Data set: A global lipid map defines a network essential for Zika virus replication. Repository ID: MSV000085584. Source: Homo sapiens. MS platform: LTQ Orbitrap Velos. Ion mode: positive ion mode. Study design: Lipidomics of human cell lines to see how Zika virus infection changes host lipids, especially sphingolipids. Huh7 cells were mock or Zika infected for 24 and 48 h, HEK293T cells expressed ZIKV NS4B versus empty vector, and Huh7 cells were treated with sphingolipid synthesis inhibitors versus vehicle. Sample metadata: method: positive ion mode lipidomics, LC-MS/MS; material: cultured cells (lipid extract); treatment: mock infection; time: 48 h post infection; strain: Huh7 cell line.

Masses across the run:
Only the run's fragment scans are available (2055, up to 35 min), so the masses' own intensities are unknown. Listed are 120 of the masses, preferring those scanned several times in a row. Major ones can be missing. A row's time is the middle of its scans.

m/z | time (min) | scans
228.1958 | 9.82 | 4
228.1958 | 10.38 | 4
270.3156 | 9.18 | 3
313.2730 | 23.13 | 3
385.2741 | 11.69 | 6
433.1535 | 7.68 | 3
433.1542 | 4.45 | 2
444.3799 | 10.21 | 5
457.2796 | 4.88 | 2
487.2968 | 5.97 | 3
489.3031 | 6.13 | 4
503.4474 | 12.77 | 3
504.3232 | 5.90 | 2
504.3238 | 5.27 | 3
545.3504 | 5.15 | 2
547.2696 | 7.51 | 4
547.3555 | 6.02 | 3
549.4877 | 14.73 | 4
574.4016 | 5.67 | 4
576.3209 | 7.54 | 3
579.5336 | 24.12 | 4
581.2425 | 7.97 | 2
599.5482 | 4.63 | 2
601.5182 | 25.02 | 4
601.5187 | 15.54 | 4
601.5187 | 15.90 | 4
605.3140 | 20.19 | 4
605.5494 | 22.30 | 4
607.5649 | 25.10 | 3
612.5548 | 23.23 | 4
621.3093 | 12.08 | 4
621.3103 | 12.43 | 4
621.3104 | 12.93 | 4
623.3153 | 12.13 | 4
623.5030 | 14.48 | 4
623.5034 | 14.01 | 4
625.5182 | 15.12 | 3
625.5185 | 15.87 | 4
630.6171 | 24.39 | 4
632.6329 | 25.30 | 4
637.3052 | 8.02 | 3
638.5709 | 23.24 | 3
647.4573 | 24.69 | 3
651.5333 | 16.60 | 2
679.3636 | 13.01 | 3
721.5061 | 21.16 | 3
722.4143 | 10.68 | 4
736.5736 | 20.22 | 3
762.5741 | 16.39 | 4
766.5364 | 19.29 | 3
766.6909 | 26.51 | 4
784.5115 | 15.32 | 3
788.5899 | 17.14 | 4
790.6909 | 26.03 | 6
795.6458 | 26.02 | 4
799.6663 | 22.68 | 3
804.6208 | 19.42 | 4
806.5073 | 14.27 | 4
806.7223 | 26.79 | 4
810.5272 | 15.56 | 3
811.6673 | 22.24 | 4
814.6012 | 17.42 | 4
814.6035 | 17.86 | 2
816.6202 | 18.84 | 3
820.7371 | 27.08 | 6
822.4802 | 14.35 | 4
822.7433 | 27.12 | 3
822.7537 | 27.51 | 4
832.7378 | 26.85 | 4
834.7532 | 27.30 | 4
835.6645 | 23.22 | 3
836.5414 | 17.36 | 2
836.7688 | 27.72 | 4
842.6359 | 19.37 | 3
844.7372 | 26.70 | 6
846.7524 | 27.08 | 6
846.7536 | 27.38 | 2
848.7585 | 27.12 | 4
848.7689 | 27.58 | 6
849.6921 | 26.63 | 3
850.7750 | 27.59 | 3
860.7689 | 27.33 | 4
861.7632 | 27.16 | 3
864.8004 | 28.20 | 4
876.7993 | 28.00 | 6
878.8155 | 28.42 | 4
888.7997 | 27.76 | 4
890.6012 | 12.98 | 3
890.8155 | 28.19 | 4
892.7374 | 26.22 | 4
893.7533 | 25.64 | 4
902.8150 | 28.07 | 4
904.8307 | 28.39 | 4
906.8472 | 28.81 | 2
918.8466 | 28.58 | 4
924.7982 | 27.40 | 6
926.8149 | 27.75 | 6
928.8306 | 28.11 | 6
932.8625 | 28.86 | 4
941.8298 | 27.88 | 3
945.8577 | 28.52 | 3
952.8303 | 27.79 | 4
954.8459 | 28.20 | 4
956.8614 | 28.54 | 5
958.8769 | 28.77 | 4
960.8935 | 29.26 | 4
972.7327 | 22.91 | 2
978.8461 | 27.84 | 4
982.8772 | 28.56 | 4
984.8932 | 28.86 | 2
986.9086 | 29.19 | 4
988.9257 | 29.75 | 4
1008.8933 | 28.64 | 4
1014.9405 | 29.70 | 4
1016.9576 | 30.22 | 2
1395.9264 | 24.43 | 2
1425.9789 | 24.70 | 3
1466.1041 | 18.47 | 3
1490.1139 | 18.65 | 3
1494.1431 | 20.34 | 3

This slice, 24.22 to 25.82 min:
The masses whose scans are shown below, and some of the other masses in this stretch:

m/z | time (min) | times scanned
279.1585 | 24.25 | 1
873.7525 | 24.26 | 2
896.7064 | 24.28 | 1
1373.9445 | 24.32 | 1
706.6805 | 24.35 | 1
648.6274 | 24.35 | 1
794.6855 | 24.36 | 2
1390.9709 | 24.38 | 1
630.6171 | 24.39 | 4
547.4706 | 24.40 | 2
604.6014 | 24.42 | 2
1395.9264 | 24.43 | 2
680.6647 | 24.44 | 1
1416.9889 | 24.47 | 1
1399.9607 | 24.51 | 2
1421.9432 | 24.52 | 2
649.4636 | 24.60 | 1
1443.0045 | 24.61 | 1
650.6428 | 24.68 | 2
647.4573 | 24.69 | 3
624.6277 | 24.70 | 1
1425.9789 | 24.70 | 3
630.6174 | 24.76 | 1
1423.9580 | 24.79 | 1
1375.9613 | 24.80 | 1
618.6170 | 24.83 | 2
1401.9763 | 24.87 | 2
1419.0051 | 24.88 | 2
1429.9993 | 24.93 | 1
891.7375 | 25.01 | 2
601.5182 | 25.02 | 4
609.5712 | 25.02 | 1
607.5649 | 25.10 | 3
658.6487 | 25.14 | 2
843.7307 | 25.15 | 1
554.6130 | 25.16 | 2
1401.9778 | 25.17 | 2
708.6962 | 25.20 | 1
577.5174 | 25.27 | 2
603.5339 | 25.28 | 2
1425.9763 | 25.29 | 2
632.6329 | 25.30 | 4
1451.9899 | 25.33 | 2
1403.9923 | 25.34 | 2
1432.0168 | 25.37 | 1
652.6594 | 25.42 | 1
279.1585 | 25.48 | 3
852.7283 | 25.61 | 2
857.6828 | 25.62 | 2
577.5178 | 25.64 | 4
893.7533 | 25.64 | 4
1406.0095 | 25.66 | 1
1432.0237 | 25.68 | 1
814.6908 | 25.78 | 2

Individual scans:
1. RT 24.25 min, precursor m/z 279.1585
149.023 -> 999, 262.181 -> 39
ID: Ion C16H23O4+, likely [M+H]+ of C16H22O4; structure open.
Structure candidates for C16H22O4 [M+H]+, most likely first: Diisobutyl phthalate, CC(C)COC(=O)c1ccccc1C(=O)OCC(C)C, p=0.12; Dibutyl phthalate, CCCCOC(=O)c1ccccc1C(=O)OCCCC, p=0.10; Octyl hydrogen phthalate, CCCCCCCCOC(=O)c1ccccc1C(=O)O, p=0.08; something else, p=0.70
Peak formulas, by exact mass: 149.023 C8H5O3+

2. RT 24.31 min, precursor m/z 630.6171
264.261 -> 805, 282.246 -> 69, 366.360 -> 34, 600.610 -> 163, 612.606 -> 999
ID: Ion formula probably C42H80NO2+.
Structure candidates for C42H79NO2 [M+H]+, most likely first: N-(3-hydroxyoctadec-4-en-2-yl)tetracosa-2,4-dienamide, CCCCCCCCCCCCCC=CC(O)C(C)NC(=O)C=CC=CCCCCCCCCCCCCCCCCCCC, p=0.20; something else, p=0.80
Peak formulas, by exact mass: 600.610 C41H78NO+ (CH2O lost); 612.606 C42H78NO+ (H2O lost)

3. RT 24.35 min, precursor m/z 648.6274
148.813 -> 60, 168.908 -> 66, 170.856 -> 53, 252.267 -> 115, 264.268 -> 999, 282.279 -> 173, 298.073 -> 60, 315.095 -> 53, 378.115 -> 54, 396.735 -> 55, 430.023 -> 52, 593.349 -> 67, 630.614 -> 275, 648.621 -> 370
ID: Lipid: Cer 18:1;O2/24:1 (C42H81NO3, [M+H]+).
Peak formulas, by exact mass: 264.268 C18H34N+; 282.279 C18H36NO+

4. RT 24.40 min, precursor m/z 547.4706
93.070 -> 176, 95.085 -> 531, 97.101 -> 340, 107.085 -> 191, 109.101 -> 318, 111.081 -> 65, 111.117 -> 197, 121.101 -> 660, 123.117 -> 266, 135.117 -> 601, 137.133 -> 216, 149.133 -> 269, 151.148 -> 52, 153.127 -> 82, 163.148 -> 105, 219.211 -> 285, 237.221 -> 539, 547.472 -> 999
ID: The ion is C35H63O4+.
Peak formulas, by exact mass: 93.070 C7H9+; 95.085 C7H11+; 97.101 C7H13+; 107.085 C8H11+; 109.101 C8H13+; 111.081 C7H11O+; 111.117 C8H15+; 121.101 C9H13+; 123.117 C9H15+; 135.117 C10H15+; 137.133 C10H17+; 149.133 C11H17+; 151.148 C11H19+; 153.127 C10H17O+; 163.148 C12H19+; 219.211 C16H27+; 237.221 C16H29O+; 547.472 C35H63O4+ precursor

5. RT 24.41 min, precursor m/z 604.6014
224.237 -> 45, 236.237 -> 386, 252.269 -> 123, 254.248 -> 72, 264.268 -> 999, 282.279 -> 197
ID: Lipid: Cer 40:1;O2 (C40H79NO3, [M+H-H2O]+).
Peak formulas, by exact mass: 224.237 C15H30N+; 236.237 C16H30N+; 252.269 C17H34N+; 254.248 C16H32NO+; 264.268 C18H34N+; 282.279 C18H36NO+

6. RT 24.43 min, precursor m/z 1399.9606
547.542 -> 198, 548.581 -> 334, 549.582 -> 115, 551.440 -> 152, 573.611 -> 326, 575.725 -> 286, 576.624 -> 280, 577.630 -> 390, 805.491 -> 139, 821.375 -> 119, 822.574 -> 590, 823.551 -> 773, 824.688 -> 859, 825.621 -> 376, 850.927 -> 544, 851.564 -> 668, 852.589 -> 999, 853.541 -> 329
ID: Ion formula probably C77H141O17P2+. This ion alone may not settle the call. Some main peaks are unassigned, so the spectrum may be mixed.

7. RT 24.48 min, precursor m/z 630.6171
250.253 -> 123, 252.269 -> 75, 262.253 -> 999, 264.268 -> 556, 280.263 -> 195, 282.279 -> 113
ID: ceramide; Cer 42:2;O2; C42H81NO3; [M+H-H2O]+.
Peak formulas, by exact mass: 250.253 C17H32N+; 252.269 C17H34N+; 262.253 C18H32N+; 264.268 C18H34N+; 280.263 C18H34NO+; 282.279 C18H36NO+

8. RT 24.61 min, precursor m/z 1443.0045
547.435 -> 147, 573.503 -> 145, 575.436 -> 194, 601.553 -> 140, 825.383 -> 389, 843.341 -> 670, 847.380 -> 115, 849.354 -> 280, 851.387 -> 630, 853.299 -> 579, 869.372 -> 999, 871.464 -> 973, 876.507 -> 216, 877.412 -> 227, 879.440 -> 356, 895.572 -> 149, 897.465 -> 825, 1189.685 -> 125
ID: Ion formula probably C79H146NO17P2+. Some main peaks are unassigned, so the spectrum may be mixed.

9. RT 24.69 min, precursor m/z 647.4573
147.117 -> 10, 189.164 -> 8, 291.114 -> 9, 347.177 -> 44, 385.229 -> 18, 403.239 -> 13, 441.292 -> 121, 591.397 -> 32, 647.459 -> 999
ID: Ion C42H64O3P+, likely [M+H]+ of C42H63O3P; structure open.
Structure candidates for C42H63O3P [M+H]+, most likely first: Irgafos 168, CC(C)(C)c1ccc(OP(Oc2ccc(C(C)(C)C)cc2C(C)(C)C)Oc2ccc(C(C)(C)C)cc2C(C)(C)C)c(C(C)(C)C)c1, p=0.42; tris(3,5-ditert-butylphenyl) phosphite, CC(C)(C)c1cc(OP(Oc2cc(C(C)(C)C)cc(C(C)(C)C)c2)Oc2cc(C(C)(C)C)cc(C(C)(C)C)c2)cc(C(C)(C)C)c1, p=0.03; something else, p=0.55
Peak formulas, by exact mass: 147.117 C11H15+; 189.164 C14H21+; 291.114 C16H20O3P+; 347.177 C20H28O3P+; 403.239 C24H36O3P+; 591.397 C38H56O3P+ (C4H8 lost); 647.459 C42H64O3P+ precursor

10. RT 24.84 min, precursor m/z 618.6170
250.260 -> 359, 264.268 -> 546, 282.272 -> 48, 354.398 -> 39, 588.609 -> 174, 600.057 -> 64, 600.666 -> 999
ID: The fragments point to ceramide: Cer 18:1;O2/23:0, C41H81NO3, [M+H-H2O]+. Double-bond positions are not determined.
Peak formulas, by exact mass: 264.268 C18H34N+; 588.609 C40H78NO+ (CH2O lost)

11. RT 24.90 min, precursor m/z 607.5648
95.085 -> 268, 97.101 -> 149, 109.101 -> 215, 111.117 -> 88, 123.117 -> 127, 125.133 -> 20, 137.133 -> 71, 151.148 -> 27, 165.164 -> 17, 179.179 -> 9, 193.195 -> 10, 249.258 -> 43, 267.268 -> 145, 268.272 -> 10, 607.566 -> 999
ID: The ion is C39H75O4+.
Peak formulas, by exact mass: 95.085 C7H11+; 97.101 C7H13+; 109.101 C8H13+; 111.117 C8H15+; 123.117 C9H15+; 125.133 C9H17+; 137.133 C10H17+; 151.148 C11H19+; 165.164 C12H21+; 249.258 C18H33+; 267.268 C18H35O+; 607.566 C39H75O4+ precursor

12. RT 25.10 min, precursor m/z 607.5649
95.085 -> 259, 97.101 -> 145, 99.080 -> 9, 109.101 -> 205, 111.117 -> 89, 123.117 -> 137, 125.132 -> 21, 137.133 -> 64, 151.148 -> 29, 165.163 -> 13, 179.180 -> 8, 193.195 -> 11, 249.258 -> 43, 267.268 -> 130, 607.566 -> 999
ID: The ion is C39H75O4+.
Peak formulas, by exact mass: 95.085 C7H11+; 97.101 C7H13+; 109.101 C8H13+; 111.117 C8H15+; 123.117 C9H15+; 125.132 C9H17+; 137.133 C10H17+; 151.148 C11H19+; 165.163 C12H21+; 193.195 C14H25+; 249.258 C18H33+; 267.268 C18H35O+; 607.566 C39H75O4+ precursor

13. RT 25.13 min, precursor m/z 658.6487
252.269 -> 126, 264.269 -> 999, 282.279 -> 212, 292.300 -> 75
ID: [M+H-H2O]+ of Cer 18:1;O2/26:1, C44H85NO3 (rule-based lipid annotation).
Peak formulas, by exact mass: 252.269 C17H34N+; 264.269 C18H34N+; 282.279 C18H36NO+; 292.300 C20H38N+

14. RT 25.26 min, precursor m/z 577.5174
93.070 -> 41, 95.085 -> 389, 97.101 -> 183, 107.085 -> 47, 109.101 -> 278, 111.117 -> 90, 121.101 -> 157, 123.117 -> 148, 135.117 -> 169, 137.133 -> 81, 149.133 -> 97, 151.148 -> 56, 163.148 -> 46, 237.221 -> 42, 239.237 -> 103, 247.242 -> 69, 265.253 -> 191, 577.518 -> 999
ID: The ion is C37H69O4+.
Peak formulas, by exact mass: 93.070 C7H9+; 95.085 C7H11+; 97.101 C7H13+; 107.085 C8H11+; 109.101 C8H13+; 111.117 C8H15+; 121.101 C9H13+; 123.117 C9H15+; 135.117 C10H15+; 137.133 C10H17+; 149.133 C11H17+; 151.148 C11H19+; 163.148 C12H19+; 237.221 C16H29O+; 239.237 C16H31O+; 247.242 C18H31+; 265.253 C18H33O+; 577.518 C37H69O4+ precursor

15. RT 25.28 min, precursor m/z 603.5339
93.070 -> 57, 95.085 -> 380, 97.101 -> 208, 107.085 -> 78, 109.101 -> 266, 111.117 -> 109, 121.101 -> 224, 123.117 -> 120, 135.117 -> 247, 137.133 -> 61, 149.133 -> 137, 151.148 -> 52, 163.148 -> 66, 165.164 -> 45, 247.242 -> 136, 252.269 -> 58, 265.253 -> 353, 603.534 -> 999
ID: The ion is C39H71O4+. Class: Glycerolipids.
Peak formulas, by exact mass: 93.070 C7H9+; 95.085 C7H11+; 97.101 C7H13+; 107.085 C8H11+; 109.101 C8H13+; 111.117 C8H15+; 121.101 C9H13+; 123.117 C9H15+; 135.117 C10H15+; 137.133 C10H17+; 149.133 C11H17+; 151.148 C11H19+; 163.148 C12H19+; 165.164 C12H21+; 247.242 C18H31+; 265.253 C18H33O+; 603.534 C39H71O4+ precursor

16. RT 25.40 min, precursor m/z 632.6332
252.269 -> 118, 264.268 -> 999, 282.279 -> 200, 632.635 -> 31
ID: The fragments point to ceramide: Cer 18:1;O2/24:0, C42H83NO3, [M+H-H2O]+.
Peak formulas, by exact mass: 252.269 C17H34N+; 264.268 C18H34N+; 282.279 C18H36NO+; 632.635 C42H82NO2+ precursor

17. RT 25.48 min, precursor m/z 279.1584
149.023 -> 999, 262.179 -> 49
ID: Ion C16H23O4+, likely [M+H]+ of C16H22O4; structure open. Class: Benzene and substituted derivatives.
Structure candidates for C16H22O4 [M+H]+, most likely first: Diisobutyl phthalate, CC(C)COC(=O)c1ccccc1C(=O)OCC(C)C, p=0.29; Dibutyl phthalate, CCCCOC(=O)c1ccccc1C(=O)OCCCC, p=0.08; Octyl hydrogen phthalate, CCCCCCCCOC(=O)c1ccccc1C(=O)O, p=0.07; something else, p=0.56
Peak formulas, by exact mass: 149.023 C8H5O3+

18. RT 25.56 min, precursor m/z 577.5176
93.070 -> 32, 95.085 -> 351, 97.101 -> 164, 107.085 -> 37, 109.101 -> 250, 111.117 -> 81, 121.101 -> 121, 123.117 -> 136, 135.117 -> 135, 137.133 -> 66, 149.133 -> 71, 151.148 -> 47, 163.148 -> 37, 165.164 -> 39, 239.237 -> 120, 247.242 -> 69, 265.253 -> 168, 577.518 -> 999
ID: The ion is C37H69O4+.
Peak formulas, by exact mass: 93.070 C7H9+; 95.085 C7H11+; 97.101 C7H13+; 107.085 C8H11+; 109.101 C8H13+; 111.117 C8H15+; 121.101 C9H13+; 123.117 C9H15+; 135.117 C10H15+; 137.133 C10H17+; 149.133 C11H17+; 151.148 C11H19+; 163.148 C12H19+; 165.164 C12H21+; 239.237 C16H31O+; 247.242 C18H31+; 265.253 C18H33O+; 577.518 C37H69O4+ precursor

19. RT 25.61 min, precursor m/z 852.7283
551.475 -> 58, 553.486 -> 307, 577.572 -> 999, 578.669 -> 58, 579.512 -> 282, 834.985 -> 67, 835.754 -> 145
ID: The ion is C51H98NO8+. This scan alone may not settle the call.

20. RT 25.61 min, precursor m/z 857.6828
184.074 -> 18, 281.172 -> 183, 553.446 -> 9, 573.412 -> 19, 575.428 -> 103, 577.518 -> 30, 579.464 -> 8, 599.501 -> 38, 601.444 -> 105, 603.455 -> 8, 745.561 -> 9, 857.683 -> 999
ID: Ion C51H94NaO8+, likely [M+Na]+ of C51H94O8; structure open.
Peak formulas, by exact mass: 281.172 C14H26NaO4+; 573.412 C33H58NaO6+; 579.464 C35H63O6+; 601.444 C35H62NaO6+; 745.561 C43H78NaO8+; 857.683 C51H94NaO8+ precursor

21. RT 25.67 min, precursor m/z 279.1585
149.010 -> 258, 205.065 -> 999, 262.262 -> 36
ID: The ion is C16H23O4+. This scan alone may not settle the call. Some main peaks are unassigned, so the spectrum may be mixed.

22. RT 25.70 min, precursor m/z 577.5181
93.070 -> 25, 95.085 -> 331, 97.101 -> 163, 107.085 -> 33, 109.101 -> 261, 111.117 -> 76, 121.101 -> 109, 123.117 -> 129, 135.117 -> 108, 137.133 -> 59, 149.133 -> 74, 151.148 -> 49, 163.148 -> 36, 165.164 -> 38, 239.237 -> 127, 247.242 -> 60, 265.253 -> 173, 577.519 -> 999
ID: The ion is C37H69O4+.
Peak formulas, by exact mass: 93.070 C7H9+; 95.085 C7H11+; 97.101 C7H13+; 107.085 C8H11+; 109.101 C8H13+; 111.117 C8H15+; 121.101 C9H13+; 123.117 C9H15+; 135.117 C10H15+; 137.133 C10H17+; 149.133 C11H17+; 151.148 C11H19+; 163.148 C12H19+; 165.164 C12H21+; 239.237 C16H31O+; 247.242 C18H31+; 265.253 C18H33O+; 577.519 C37H69O4+ precursor

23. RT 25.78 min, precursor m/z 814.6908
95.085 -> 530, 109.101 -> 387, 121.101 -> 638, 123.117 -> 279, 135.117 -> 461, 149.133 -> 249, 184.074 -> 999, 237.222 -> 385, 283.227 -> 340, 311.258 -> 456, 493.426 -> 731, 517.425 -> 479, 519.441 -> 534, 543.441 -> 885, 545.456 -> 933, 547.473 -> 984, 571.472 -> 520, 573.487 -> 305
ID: triacylglycerol; TG 48:5; C51H88O6; [M+NH4]+. Sum composition; the individual chains are not resolved.
Peak formulas, by exact mass: 95.085 C7H11+; 109.101 C8H13+; 121.101 C9H13+; 123.117 C9H15+; 135.117 C10H15+; 149.133 C11H17+; 237.222 C16H29O+; 283.227 C17H31O3+; 311.258 C19H35O3+; 493.426 C31H57O4+; 517.425 C33H57O4+; 519.441 C33H59O4+; 543.441 C35H59O4+; 545.456 C35H61O4+; 547.473 C35H63O4+; 571.472 C37H63O4+; 573.487 C37H65O4+

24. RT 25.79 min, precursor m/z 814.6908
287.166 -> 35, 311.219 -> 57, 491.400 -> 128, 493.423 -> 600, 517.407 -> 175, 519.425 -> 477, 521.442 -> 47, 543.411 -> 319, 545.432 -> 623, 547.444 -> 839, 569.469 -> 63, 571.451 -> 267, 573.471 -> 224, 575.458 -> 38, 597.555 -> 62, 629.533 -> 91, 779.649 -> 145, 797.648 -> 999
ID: Ion formula probably C51H92NO6+.

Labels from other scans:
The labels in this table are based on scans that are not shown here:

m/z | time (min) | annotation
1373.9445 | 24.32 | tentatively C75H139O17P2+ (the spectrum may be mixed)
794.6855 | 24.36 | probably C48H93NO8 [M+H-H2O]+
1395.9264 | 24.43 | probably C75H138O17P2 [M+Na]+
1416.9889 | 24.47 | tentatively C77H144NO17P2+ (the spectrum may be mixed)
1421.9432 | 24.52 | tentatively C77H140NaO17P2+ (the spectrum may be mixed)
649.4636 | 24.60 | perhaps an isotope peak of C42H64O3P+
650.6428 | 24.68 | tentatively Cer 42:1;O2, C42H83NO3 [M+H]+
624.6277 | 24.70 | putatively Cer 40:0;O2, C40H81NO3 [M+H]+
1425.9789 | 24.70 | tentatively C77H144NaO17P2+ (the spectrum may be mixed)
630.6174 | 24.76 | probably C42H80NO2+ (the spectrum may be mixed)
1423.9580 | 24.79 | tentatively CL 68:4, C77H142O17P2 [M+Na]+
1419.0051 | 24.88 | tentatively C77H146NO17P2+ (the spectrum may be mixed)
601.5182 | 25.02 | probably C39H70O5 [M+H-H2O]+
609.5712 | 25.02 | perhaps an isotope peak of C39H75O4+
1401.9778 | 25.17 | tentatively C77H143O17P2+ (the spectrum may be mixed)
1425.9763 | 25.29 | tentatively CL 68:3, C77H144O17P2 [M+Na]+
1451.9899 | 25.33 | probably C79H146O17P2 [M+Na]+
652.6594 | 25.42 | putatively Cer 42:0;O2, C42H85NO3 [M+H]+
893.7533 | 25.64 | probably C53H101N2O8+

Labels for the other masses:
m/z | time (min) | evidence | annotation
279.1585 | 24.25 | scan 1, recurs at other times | probably C16H22O4 [M+H]+ (perhaps background, or a peak's tail)
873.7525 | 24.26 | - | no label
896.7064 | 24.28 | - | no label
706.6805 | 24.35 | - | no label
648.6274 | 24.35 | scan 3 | Cer 18:1;O2/24:1, C42H81NO3 [M+H]+
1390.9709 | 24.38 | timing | probably [M+NH4]+ of the molecule that gives 1395.9264 (C75H138O17P2)
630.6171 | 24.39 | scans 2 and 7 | Cer 42:2;O2, C42H81NO3 [M+H-H2O]+
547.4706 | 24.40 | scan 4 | C35H63O4+
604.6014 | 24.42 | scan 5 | Cer 40:1;O2, C40H79NO3 [M+H-H2O]+
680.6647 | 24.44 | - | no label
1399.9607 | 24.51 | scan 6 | tentatively C77H141O17P2+ (the spectrum may be mixed)
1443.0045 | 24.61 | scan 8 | tentatively C79H146NO17P2+ (the spectrum may be mixed)
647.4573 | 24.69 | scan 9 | probably C42H63O3P [M+H]+
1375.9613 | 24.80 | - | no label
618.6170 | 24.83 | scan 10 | Cer 18:1;O2/23:0, C41H81NO3 [M+H-H2O]+
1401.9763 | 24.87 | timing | probably [M+H]+ of the molecule that gives 1423.9580 (tentatively CL 68:4)
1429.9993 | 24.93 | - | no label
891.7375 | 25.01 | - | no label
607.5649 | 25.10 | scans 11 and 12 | C39H75O4+
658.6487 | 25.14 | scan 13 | Cer 18:1;O2/26:1, C44H85NO3 [M+H-H2O]+
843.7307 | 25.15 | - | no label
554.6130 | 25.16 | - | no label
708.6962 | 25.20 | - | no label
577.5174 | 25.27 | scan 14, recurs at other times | C37H69O4+ (perhaps background, or a peak's tail)
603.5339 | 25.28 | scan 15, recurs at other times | C39H71O4+ (perhaps background, or a peak's tail)
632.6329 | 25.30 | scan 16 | Cer 18:1;O2/24:0, C42H83NO3 [M+H-H2O]+
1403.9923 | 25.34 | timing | probably [M+H]+ of the molecule that gives 1425.9763 (tentatively CL 68:3)
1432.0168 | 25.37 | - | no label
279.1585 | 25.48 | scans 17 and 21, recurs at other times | probably C16H22O4 [M+H]+ (perhaps background, or a peak's tail)
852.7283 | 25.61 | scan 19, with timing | probably [M+NH4]+ of the molecule that gives 857.6828 (C51H94O8)
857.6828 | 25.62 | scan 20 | probably C51H94O8 [M+Na]+
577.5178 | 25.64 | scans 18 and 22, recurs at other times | C37H69O4+ (perhaps background, or a peak's tail)
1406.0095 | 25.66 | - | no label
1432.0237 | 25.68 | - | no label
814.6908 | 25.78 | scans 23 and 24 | TG 48:5, C51H88O6 [M+NH4]+

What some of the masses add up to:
- At 24.43 min, 2 masses probably come from one molecule, C75H138O17P2: 1395.9264 [M+Na]+ and 1390.9709 [M+NH4]+.
- At 24.79 min, 2 masses probably come from one molecule, tentatively CL 68:4 (C77H142O17P2): 1423.9580 [M+Na]+ and 1401.9763 [M+H]+.
- At 25.29 min, 2 masses probably come from one molecule, tentatively CL 68:3 (C77H144O17P2): 1425.9763 [M+Na]+ and 1403.9923 [M+H]+.
- At 25.62 min, 2 masses probably come from one molecule, C51H94O8: 857.6828 [M+Na]+ and 852.7283 [M+NH4]+.